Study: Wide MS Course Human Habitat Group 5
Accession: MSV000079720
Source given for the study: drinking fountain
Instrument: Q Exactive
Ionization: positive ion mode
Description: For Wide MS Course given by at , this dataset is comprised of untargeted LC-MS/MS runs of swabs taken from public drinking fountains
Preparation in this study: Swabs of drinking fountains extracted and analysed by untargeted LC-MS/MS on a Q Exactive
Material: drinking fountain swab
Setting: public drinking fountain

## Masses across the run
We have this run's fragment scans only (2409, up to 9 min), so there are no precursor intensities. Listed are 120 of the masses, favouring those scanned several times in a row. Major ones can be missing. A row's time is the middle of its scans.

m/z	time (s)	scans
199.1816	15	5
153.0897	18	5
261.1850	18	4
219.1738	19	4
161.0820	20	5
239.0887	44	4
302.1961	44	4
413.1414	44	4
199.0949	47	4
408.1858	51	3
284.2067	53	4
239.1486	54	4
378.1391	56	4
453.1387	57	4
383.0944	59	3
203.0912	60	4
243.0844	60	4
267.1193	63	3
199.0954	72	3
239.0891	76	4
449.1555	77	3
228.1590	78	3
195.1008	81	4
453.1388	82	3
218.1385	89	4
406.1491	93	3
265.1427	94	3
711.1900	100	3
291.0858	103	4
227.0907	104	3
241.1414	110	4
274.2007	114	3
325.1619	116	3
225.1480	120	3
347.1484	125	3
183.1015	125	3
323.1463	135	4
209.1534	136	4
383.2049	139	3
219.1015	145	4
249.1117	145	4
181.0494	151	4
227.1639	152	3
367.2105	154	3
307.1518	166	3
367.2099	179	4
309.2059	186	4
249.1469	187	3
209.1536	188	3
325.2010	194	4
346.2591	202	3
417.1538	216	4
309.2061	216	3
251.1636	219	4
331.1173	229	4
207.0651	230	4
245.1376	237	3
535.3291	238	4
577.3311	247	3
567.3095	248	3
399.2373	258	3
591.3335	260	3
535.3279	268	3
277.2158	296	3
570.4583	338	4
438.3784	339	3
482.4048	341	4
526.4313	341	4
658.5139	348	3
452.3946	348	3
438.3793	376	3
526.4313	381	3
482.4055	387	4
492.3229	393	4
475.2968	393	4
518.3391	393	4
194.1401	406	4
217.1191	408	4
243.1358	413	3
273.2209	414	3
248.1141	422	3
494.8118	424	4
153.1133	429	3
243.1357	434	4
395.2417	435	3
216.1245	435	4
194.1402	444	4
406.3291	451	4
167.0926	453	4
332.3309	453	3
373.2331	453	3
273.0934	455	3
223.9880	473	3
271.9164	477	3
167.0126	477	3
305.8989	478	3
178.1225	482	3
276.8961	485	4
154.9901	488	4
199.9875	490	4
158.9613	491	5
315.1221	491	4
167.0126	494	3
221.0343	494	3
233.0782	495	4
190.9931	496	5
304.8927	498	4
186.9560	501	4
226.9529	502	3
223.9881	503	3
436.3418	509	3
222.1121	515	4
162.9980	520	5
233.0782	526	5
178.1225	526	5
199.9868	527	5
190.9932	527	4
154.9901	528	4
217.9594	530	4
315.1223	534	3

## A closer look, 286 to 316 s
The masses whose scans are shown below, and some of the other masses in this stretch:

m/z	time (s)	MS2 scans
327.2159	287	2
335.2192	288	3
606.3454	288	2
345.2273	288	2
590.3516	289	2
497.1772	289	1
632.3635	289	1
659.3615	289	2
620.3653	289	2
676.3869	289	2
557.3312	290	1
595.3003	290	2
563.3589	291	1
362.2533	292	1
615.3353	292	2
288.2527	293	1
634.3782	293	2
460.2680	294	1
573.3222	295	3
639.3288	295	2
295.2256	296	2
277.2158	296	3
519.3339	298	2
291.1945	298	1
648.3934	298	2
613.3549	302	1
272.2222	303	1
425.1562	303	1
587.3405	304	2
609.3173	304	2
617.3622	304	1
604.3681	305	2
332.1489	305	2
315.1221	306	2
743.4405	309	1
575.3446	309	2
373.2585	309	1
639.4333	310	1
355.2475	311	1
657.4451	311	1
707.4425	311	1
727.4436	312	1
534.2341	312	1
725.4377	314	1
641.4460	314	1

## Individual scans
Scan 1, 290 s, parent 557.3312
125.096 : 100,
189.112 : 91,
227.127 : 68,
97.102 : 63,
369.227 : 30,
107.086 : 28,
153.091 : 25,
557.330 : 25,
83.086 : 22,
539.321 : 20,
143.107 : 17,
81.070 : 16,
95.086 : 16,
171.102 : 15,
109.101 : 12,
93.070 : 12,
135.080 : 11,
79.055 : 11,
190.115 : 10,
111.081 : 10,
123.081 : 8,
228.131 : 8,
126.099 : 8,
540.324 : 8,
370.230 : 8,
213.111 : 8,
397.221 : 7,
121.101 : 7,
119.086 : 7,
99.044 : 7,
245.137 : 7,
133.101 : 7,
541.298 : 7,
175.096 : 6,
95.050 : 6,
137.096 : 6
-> Ion formula C29H49O10+; adduct and structure open. This ion alone may not settle the call. (p = 0.95).
Assigned peaks: m/z 79.055 C6H7+; m/z 81.070 C6H9+; m/z 83.086 C6H11+; m/z 93.070 C7H9+; m/z 95.050 C6H7O+; m/z 95.086 C7H11+; m/z 97.102 C7H13+; m/z 99.044 C5H7O2+; m/z 107.086 C8H11+; m/z 109.101 C8H13+; m/z 111.081 C7H11O+; m/z 119.086 C9H11+; m/z 133.101 C10H13+; m/z 137.096 C9H13O+; m/z 143.107 C8H15O2+; m/z 171.102 C9H15O3+; m/z 175.096 C8H15O4+; m/z 189.112 C9H17O4+; m/z 227.127 C12H19O4+; m/z 245.137 C12H21O5+; m/z 369.227 C20H33O6+; m/z 397.221 C21H33O7+; m/z 539.321 C29H47O9+; m/z 557.330 C29H49O10+ precursor

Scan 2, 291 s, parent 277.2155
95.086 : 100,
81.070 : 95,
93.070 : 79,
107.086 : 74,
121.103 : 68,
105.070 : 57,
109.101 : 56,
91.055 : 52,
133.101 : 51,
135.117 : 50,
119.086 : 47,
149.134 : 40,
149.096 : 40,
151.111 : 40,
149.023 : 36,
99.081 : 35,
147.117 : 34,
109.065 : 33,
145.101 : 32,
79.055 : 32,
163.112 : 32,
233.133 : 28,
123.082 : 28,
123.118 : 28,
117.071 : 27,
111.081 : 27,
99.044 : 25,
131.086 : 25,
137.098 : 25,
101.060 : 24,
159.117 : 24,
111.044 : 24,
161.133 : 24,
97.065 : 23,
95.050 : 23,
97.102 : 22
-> C18H30O3, [M+H-H2O]+: FA 18:3;O or an isomer (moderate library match). Class: fatty acid.
Assigned peaks: m/z 79.055 C6H7+; m/z 81.070 C6H9+; m/z 91.055 C7H7+; m/z 93.070 C7H9+; m/z 95.050 C6H7O+; m/z 95.086 C7H11+; m/z 97.065 C6H9O+; m/z 97.102 C7H13+; m/z 99.081 C6H11O+; m/z 105.070 C8H9+; m/z 107.086 C8H11+; m/z 109.065 C7H9O+; m/z 109.101 C8H13+; m/z 111.081 C7H11O+; m/z 119.086 C9H11+; m/z 131.086 C10H11+; m/z 133.101 C10H13+; m/z 135.117 C10H15+; m/z 145.101 C11H13+; m/z 147.117 C11H15+; m/z 151.111 C10H15O+; m/z 159.117 C12H15+; m/z 161.133 C12H17+; m/z 163.112 C11H15O+

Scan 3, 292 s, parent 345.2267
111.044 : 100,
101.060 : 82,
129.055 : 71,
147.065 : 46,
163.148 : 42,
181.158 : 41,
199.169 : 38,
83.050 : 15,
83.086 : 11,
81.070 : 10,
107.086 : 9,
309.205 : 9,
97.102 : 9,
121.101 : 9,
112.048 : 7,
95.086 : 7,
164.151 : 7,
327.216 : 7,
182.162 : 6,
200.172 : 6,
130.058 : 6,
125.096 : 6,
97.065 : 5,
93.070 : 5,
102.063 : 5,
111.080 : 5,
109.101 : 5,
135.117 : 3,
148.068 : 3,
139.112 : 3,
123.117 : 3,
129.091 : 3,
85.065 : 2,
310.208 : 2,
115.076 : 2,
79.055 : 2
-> Ion C18H33O6+, likely [M+H]+ of C18H32O6; structure open. (p = 0.99).
Assigned peaks: m/z 81.070 C6H9+; m/z 83.050 C5H7O+; m/z 83.086 C6H11+; m/z 93.070 C7H9+; m/z 95.086 C7H11+; m/z 97.065 C6H9O+; m/z 97.102 C7H13+; m/z 101.060 C5H9O2+; m/z 107.086 C8H11+; m/z 109.101 C8H13+; m/z 111.044 C6H7O2+; m/z 111.080 C7H11O+; m/z 129.055 C6H9O3+; m/z 147.065 C6H11O4+; m/z 163.148 C12H19+; m/z 181.158 C12H21O+; m/z 199.169 C12H23O2+; m/z 309.205 C18H29O4+; m/z 327.216 C18H31O5+
Structure candidates for C18H32O6 [M+H]+, most likely first: O=C(O)CCCCCCCCCCCOC(=O)CCCCC(=O)O (in silico) (12%); none of these (88%)

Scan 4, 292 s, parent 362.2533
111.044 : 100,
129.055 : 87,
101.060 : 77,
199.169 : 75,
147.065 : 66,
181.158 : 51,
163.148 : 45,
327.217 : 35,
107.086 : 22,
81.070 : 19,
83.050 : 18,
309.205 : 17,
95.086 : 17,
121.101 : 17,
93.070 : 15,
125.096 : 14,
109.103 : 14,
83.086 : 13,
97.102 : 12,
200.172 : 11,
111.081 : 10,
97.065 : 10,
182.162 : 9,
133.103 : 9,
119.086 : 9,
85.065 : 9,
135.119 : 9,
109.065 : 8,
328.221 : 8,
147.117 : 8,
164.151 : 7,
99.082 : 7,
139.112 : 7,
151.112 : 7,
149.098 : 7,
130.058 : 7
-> Comes out with scan 3, and the two masses fit one molecule, C18H32O6, as [M+H]+ there and [M+NH4]+ here. So this ion is probably C18H36NO6+.
Assigned peaks: m/z 81.070 C6H9+; m/z 83.086 C6H11+; m/z 85.065 C5H9O+; m/z 93.070 C7H9+; m/z 95.086 C7H11+; m/z 97.065 C6H9O+; m/z 97.102 C7H13+; m/z 101.060 C5H9O2+; m/z 107.086 C8H11+; m/z 109.065 C7H9O+; m/z 111.044 C6H7O2+; m/z 111.081 C7H11O+; m/z 119.086 C9H11+; m/z 129.055 C6H9O3+; m/z 139.112 C9H15O+; m/z 147.065 C6H11O4+; m/z 147.117 C11H15+; m/z 151.112 C10H15O+; m/z 163.148 C12H19+; m/z 181.158 C12H21O+; m/z 199.169 C12H23O2+; m/z 309.205 C18H29O4+; m/z 327.217 C18H31O5+
Structure candidates for C18H32O6 [M+NH4]+, most likely first: O=C(O)CCCCCCCCCCCOC(=O)CCCCC(=O)O (in silico) (12%); none of these (88%)

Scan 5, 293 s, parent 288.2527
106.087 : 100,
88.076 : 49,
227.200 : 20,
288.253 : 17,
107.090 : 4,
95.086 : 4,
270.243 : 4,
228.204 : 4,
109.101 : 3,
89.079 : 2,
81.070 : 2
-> [M+H]+ of C16H33NO3: Lauryl diethanolamide, CCCCCCCCCCCC(=O)N(CCO)CCO, or an isomer much like it. (p = 0.98). Class: Fatty Acyls.
Assigned peaks: m/z 88.076 C4H10NO+; m/z 106.087 C4H12NO2+; m/z 227.200 C14H27O2+; m/z 288.253 C16H34NO3+ precursor
Structure candidates for C16H33NO3 [M+H]+, most likely first: Lauryl diethanolamide, CCCCCCCCCCCC(=O)N(CCO)CCO (16%); none of these (84%)

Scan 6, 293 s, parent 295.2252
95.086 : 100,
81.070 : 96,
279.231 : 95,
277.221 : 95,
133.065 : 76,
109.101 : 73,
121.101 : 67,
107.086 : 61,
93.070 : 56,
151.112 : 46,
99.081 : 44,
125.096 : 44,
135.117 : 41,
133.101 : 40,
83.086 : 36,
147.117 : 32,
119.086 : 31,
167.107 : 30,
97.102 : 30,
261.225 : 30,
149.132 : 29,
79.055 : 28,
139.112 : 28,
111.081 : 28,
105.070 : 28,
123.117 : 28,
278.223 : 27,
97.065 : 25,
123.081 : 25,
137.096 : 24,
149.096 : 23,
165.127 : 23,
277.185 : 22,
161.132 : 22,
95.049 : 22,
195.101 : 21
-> Appears at about the same time as scan 2, and the two masses fit one molecule, C18H30O3, as [M+H-H2O]+ there and [M+H]+ here. C18H30O3, [M+H]+: FA 18:3;O or an isomer (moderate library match). Compound class: fatty acid.
Assigned peaks: m/z 79.055 C6H7+; m/z 81.070 C6H9+; m/z 83.086 C6H11+; m/z 93.070 C7H9+; m/z 95.049 C6H7O+; m/z 95.086 C7H11+; m/z 97.065 C6H9O+; m/z 97.102 C7H13+; m/z 99.081 C6H11O+; m/z 105.070 C8H9+; m/z 107.086 C8H11+; m/z 109.101 C8H13+; m/z 111.081 C7H11O+; m/z 119.086 C9H11+; m/z 123.117 C9H15+; m/z 133.101 C10H13+; m/z 135.117 C10H15+; m/z 137.096 C9H13O+; m/z 147.117 C11H15+; m/z 149.132 C11H17+; m/z 151.112 C10H15O+; m/z 161.132 C12H17+; m/z 165.127 C11H17O+

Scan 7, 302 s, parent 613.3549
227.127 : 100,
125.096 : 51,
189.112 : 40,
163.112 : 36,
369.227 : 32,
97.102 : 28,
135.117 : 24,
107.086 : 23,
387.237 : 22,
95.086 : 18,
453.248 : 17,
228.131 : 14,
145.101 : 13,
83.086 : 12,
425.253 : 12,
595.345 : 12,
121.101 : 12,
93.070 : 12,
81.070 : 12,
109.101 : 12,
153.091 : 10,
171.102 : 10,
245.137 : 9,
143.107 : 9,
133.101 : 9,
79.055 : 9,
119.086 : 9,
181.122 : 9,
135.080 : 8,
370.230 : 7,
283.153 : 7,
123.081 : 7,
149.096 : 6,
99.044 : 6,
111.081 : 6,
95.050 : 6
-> Ion C32H53O11+, likely [M+H]+ of C32H52O11; structure open. (p = 0.92).
Assigned peaks: m/z 79.055 C6H7+; m/z 81.070 C6H9+; m/z 83.086 C6H11+; m/z 93.070 C7H9+; m/z 95.050 C6H7O+; m/z 95.086 C7H11+; m/z 97.102 C7H13+; m/z 99.044 C5H7O2+; m/z 107.086 C8H11+; m/z 109.101 C8H13+; m/z 111.081 C7H11O+; m/z 119.086 C9H11+; m/z 133.101 C10H13+; m/z 135.117 C10H15+; m/z 143.107 C8H15O2+; m/z 145.101 C11H13+; m/z 163.112 C11H15O+; m/z 171.102 C9H15O3+; m/z 181.122 C11H17O2+; m/z 189.112 C9H17O4+; m/z 227.127 C12H19O4+; m/z 283.153 C15H23O5+; m/z 369.227 C20H33O6+; m/z 387.237 C20H35O7+; m/z 425.253 C23H37O7+; m/z 453.248 C24H37O8+

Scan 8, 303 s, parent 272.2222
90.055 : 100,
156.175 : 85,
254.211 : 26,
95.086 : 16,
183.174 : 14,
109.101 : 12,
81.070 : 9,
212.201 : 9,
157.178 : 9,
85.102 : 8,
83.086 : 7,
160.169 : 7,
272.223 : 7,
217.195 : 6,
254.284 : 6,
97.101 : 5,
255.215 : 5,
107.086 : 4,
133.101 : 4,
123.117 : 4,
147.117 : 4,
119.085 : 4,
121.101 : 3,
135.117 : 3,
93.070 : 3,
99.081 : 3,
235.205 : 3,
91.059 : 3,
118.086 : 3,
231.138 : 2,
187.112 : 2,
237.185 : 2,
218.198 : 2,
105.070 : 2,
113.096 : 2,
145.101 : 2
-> Ion C15H30NO3+, likely [M+H]+ of C15H29NO3; structure open. (p = 0.94).
Assigned peaks: m/z 81.070 C6H9+; m/z 83.086 C6H11+; m/z 85.102 C6H13+; m/z 90.055 C3H8NO2+; m/z 95.086 C7H11+; m/z 97.101 C7H13+; m/z 107.086 C8H11+; m/z 109.101 C8H13+; m/z 156.175 C10H22N+; m/z 160.169 C9H22NO+; m/z 183.174 C12H23O+; m/z 212.201 C13H26NO+; m/z 254.211 C15H28NO2+; m/z 272.223 C15H30NO3+ precursor

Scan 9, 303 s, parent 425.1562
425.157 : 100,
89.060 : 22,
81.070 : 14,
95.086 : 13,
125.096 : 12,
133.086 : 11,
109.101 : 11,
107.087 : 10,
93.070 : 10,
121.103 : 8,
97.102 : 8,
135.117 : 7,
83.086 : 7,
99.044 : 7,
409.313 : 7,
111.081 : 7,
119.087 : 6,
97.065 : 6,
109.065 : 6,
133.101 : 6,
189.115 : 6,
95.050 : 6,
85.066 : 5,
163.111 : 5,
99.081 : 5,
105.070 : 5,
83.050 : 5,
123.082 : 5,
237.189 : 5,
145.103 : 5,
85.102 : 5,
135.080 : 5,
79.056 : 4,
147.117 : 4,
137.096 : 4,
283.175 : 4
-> Formula C19H30O8 ([M+K]+), rings plus double bonds: 5. No structure assigned.
Assigned peaks: m/z 81.070 C6H9+; m/z 83.050 C5H7O+; m/z 83.086 C6H11+; m/z 85.102 C6H13+; m/z 89.060 C4H9O2+; m/z 93.070 C7H9+; m/z 95.050 C6H7O+; m/z 95.086 C7H11+; m/z 97.065 C6H9O+; m/z 97.102 C7H13+; m/z 99.044 C5H7O2+; m/z 99.081 C6H11O+; m/z 105.070 C8H9+; m/z 109.065 C7H9O+; m/z 109.101 C8H13+; m/z 111.081 C7H11O+; m/z 133.086 C6H13O3+; m/z 133.101 C10H13+; m/z 135.117 C10H15+; m/z 137.096 C9H13O+; m/z 147.117 C11H15+; m/z 163.111 C11H15O+; m/z 283.175 C12H27O7+; m/z 425.157 C19H30KO8+ precursor

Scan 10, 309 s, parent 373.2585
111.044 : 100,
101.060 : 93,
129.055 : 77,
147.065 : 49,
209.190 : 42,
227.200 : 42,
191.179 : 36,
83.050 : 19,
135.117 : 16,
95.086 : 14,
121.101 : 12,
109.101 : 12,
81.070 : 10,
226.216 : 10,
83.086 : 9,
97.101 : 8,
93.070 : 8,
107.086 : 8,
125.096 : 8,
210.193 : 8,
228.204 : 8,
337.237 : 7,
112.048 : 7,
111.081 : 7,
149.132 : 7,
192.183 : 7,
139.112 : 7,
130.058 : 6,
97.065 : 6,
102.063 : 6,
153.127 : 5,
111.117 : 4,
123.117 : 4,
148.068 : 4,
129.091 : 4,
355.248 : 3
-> Ion C20H37O6+, likely [M+H]+ of C20H36O6; structure open. (p = 0.98).
Assigned peaks: m/z 81.070 C6H9+; m/z 83.050 C5H7O+; m/z 83.086 C6H11+; m/z 93.070 C7H9+; m/z 95.086 C7H11+; m/z 97.065 C6H9O+; m/z 97.101 C7H13+; m/z 101.060 C5H9O2+; m/z 107.086 C8H11+; m/z 109.101 C8H13+; m/z 111.044 C6H7O2+; m/z 111.081 C7H11O+; m/z 111.117 C8H15+; m/z 129.055 C6H9O3+; m/z 135.117 C10H15+; m/z 139.112 C9H15O+; m/z 147.065 C6H11O4+; m/z 149.132 C11H17+; m/z 153.127 C10H17O+; m/z 191.179 C14H23+; m/z 209.190 C14H25O+; m/z 227.200 C14H27O2+; m/z 337.237 C20H33O4+

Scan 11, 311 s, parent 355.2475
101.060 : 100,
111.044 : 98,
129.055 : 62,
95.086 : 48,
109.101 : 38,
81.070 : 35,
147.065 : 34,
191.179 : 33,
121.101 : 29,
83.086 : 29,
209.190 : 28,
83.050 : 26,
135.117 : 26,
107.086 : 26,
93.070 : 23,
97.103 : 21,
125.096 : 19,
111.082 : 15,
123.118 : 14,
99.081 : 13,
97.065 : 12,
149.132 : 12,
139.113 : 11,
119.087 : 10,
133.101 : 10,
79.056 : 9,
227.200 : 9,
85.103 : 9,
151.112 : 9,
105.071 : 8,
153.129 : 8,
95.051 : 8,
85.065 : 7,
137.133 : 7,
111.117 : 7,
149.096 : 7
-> Comes out with scan 10, and the two masses fit one molecule, C20H36O6, as [M+H]+ there and [M+H-H2O]+ here. So this ion is probably C20H35O5+.
Assigned peaks: m/z 81.070 C6H9+; m/z 83.050 C5H7O+; m/z 83.086 C6H11+; m/z 85.065 C5H9O+; m/z 93.070 C7H9+; m/z 95.086 C7H11+; m/z 97.065 C6H9O+; m/z 99.081 C6H11O+; m/z 101.060 C5H9O2+; m/z 107.086 C8H11+; m/z 109.101 C8H13+; m/z 111.044 C6H7O2+; m/z 111.117 C8H15+; m/z 129.055 C6H9O3+; m/z 133.101 C10H13+; m/z 135.117 C10H15+; m/z 137.133 C10H17+; m/z 147.065 C6H11O4+; m/z 149.132 C11H17+; m/z 151.112 C10H15O+; m/z 191.179 C14H23+; m/z 209.190 C14H25O+; m/z 227.200 C14H27O2+

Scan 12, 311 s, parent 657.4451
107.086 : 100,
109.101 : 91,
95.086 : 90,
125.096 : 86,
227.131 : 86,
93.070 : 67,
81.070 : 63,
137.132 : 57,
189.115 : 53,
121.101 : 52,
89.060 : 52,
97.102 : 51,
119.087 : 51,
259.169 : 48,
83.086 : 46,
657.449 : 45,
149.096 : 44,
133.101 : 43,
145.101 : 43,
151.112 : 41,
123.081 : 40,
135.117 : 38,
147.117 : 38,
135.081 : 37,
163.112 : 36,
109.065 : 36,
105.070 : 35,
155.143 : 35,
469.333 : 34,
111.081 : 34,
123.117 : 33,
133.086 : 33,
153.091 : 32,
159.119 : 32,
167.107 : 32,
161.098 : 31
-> Small ions: 151.112 C10H15O+, 147.117 C11H15+, 145.101 C11H13+, 137.132 C10H17+, 135.117 C10H15+, 133.101 C10H13+, 133.086 C6H13O3+, 123.117 C9H15+, 111.081 C7H11O+, 109.101 C8H13+, 109.065 C7H9O+, 107.086 C8H11+, 105.070 C8H9+, 97.102 C7H13+, 95.086 C7H11+, 93.070 C7H9+, 89.060 C4H9O2+, 83.086 C6H11+, 81.070 C6H9+. No confident formula. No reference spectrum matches.

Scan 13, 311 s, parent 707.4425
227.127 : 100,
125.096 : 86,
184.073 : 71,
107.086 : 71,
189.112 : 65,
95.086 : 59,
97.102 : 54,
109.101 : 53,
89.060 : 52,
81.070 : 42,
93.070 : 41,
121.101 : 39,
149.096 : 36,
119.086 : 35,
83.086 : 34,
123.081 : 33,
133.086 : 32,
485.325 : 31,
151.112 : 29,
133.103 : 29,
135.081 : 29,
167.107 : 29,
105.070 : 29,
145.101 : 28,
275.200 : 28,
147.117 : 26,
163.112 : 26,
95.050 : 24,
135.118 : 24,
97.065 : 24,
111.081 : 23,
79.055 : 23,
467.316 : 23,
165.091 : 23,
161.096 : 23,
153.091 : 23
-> Small ions: 163.112 C11H15O+, 151.112 C10H15O+, 147.117 C11H15+, 145.101 C11H13+, 133.086 C6H13O3+, 119.086 C9H11+, 111.081 C7H11O+, 109.101 C8H13+, 107.086 C8H11+, 105.070 C8H9+, 97.102 C7H13+, 97.065 C6H9O+, 95.086 C7H11+, 95.050 C6H7O+, 93.070 C7H9+, 89.060 C4H9O2+, 83.086 C6H11+, 81.070 C6H9+, 79.055 C6H7+. No confident formula. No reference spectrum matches.

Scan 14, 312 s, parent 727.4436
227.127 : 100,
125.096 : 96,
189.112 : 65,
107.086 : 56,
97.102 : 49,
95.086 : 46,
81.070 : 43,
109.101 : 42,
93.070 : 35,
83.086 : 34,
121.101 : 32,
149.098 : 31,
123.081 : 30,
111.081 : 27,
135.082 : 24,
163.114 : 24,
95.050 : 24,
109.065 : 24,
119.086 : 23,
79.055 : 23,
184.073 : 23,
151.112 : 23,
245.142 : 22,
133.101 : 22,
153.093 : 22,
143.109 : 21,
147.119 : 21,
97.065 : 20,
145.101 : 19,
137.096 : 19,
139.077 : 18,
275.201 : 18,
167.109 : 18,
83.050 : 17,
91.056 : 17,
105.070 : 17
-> Small ions: 151.112 C10H15O+, 145.101 C11H13+, 137.096 C9H13O+, 133.101 C10H13+, 119.086 C9H11+, 111.081 C7H11O+, 109.101 C8H13+, 109.065 C7H9O+, 107.086 C8H11+, 105.070 C8H9+, 97.102 C7H13+, 97.065 C6H9O+, 95.086 C7H11+, 95.050 C6H7O+, 93.070 C7H9+, 83.086 C6H11+, 81.070 C6H9+, 79.055 C6H7+. No confident formula. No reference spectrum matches.

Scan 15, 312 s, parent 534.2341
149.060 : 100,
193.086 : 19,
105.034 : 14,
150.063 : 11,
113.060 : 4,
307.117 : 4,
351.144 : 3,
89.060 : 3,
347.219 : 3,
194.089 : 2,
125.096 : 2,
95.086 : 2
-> Ion formula probably C27H36NO10+. (p = 0.52).
Assigned peaks: m/z 105.034 C7H5O+; m/z 113.060 C6H9O2+; m/z 149.060 C9H9O2+; m/z 193.086 C11H13O3+
Structure candidates for C27H32O10 [M+NH4]+, most likely first: O=C(CCCC(=O)OCCOCCOC(=O)c1ccccc1)OCCOCCOC(=O)c1ccccc1 (in silico) (14%); none of these (86%)

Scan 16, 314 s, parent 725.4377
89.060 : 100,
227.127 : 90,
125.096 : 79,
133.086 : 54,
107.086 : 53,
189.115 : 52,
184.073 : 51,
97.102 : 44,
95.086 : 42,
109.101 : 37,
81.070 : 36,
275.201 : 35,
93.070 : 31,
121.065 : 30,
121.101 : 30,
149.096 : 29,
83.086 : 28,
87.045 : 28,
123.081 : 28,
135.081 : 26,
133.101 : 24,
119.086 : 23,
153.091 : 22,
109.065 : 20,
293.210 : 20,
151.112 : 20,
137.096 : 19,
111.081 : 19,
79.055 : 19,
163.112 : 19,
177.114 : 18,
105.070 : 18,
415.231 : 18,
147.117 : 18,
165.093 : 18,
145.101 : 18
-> Small ions: 163.112 C11H15O+, 151.112 C10H15O+, 147.117 C11H15+, 145.101 C11H13+, 137.096 C9H13O+, 133.101 C10H13+, 133.086 C6H13O3+, 121.065 C8H9O+, 119.086 C9H11+, 111.081 C7H11O+, 109.101 C8H13+, 109.065 C7H9O+, 107.086 C8H11+, 105.070 C8H9+, 97.102 C7H13+, 95.086 C7H11+, 93.070 C7H9+, 89.060 C4H9O2+, 87.045 C4H7O2+, 83.086 C6H11+, 81.070 C6H9+, 79.055 C6H7+. No confident formula. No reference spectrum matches.

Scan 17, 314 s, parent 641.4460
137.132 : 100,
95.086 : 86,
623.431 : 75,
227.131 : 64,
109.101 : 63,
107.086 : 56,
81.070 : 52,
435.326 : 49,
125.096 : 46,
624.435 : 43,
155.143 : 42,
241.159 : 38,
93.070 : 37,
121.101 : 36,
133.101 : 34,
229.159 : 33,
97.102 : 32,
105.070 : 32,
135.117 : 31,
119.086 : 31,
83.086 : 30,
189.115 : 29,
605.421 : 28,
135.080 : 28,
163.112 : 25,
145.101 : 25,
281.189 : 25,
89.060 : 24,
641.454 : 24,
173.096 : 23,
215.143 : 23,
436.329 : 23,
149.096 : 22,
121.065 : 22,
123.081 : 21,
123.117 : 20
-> Small ions: 145.101 C11H13+, 137.132 C10H17+, 135.117 C10H15+, 133.101 C10H13+, 123.117 C9H15+, 121.065 C8H9O+, 119.086 C9H11+, 109.101 C8H13+, 107.086 C8H11+, 105.070 C8H9+, 97.102 C7H13+, 95.086 C7H11+, 93.070 C7H9+, 89.060 C4H9O2+, 83.086 C6H11+, 81.070 C6H9+. No confident formula. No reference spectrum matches.

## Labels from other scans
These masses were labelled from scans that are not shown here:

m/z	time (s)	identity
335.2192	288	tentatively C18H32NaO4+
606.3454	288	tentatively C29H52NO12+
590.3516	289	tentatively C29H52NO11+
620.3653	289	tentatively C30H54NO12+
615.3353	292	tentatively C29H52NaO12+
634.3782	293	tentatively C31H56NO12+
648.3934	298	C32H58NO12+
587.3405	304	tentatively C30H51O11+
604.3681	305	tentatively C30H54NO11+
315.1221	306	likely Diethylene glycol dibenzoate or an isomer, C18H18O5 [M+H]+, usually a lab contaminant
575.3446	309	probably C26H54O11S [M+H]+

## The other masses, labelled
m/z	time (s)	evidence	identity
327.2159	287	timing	probably [M+H-H2O]+ of the molecule that gives 345.2273 (C18H32O6)
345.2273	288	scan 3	probably C18H32O6 [M+H]+
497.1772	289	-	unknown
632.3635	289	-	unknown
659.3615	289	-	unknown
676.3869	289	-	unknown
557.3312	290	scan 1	probably C29H49O10+
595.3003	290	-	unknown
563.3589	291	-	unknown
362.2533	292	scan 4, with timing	probably [M+NH4]+ of the molecule that gives 345.2273 (C18H32O6)
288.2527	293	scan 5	Lauryl diethanolamide or an isomer, C16H33NO3 [M+H]+, usually a lab contaminant
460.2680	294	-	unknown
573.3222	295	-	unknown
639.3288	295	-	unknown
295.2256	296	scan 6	tentatively FA 18:3;O or an isomer, C18H30O3 [M+H]+
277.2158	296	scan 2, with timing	probably [M+H-H2O]+ of the molecule that gives 295.2256 (tentatively FA 18:3;O or an isomer)
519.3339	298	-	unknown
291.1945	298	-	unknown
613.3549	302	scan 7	probably C32H52O11 [M+H]+
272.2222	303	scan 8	probably C15H29NO3 [M+H]+
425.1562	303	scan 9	probably C19H30O8 [M+K]+
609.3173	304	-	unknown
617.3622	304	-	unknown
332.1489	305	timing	probably [M+NH4]+ of the molecule that gives 315.1221 (likely Diethylene glycol dibenzoate or an isomer), usually a lab contaminant
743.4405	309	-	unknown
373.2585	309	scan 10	probably C20H36O6 [M+H]+
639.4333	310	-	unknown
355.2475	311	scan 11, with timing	probably [M+H-H2O]+ of the molecule that gives 373.2585 (C20H36O6)
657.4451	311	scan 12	unknown
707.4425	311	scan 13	unknown
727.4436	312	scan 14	unknown
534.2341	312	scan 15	tentatively C27H36NO10+
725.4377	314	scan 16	unknown
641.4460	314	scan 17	unknown

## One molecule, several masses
- At 288 s, 3 masses probably come from one molecule, C18H32O6: 345.2273 [M+H]+, 362.2533 [M+NH4]+ and 327.2159 [M+H-H2O]+.
- At 296 s, 2 masses probably come from one molecule, tentatively FA 18:3;O or an isomer (C18H30O3): 295.2256 [M+H]+ and 277.2158 [M+H-H2O]+.
- At 306 s, 2 masses probably come from one molecule, likely Diethylene glycol dibenzoate or an isomer (C18H18O5), usually a lab contaminant: 315.1221 [M+H]+ and 332.1489 [M+NH4]+.
- At 309 s, 2 masses probably come from one molecule, C20H36O6: 373.2585 [M+H]+ and 355.2475 [M+H-H2O]+.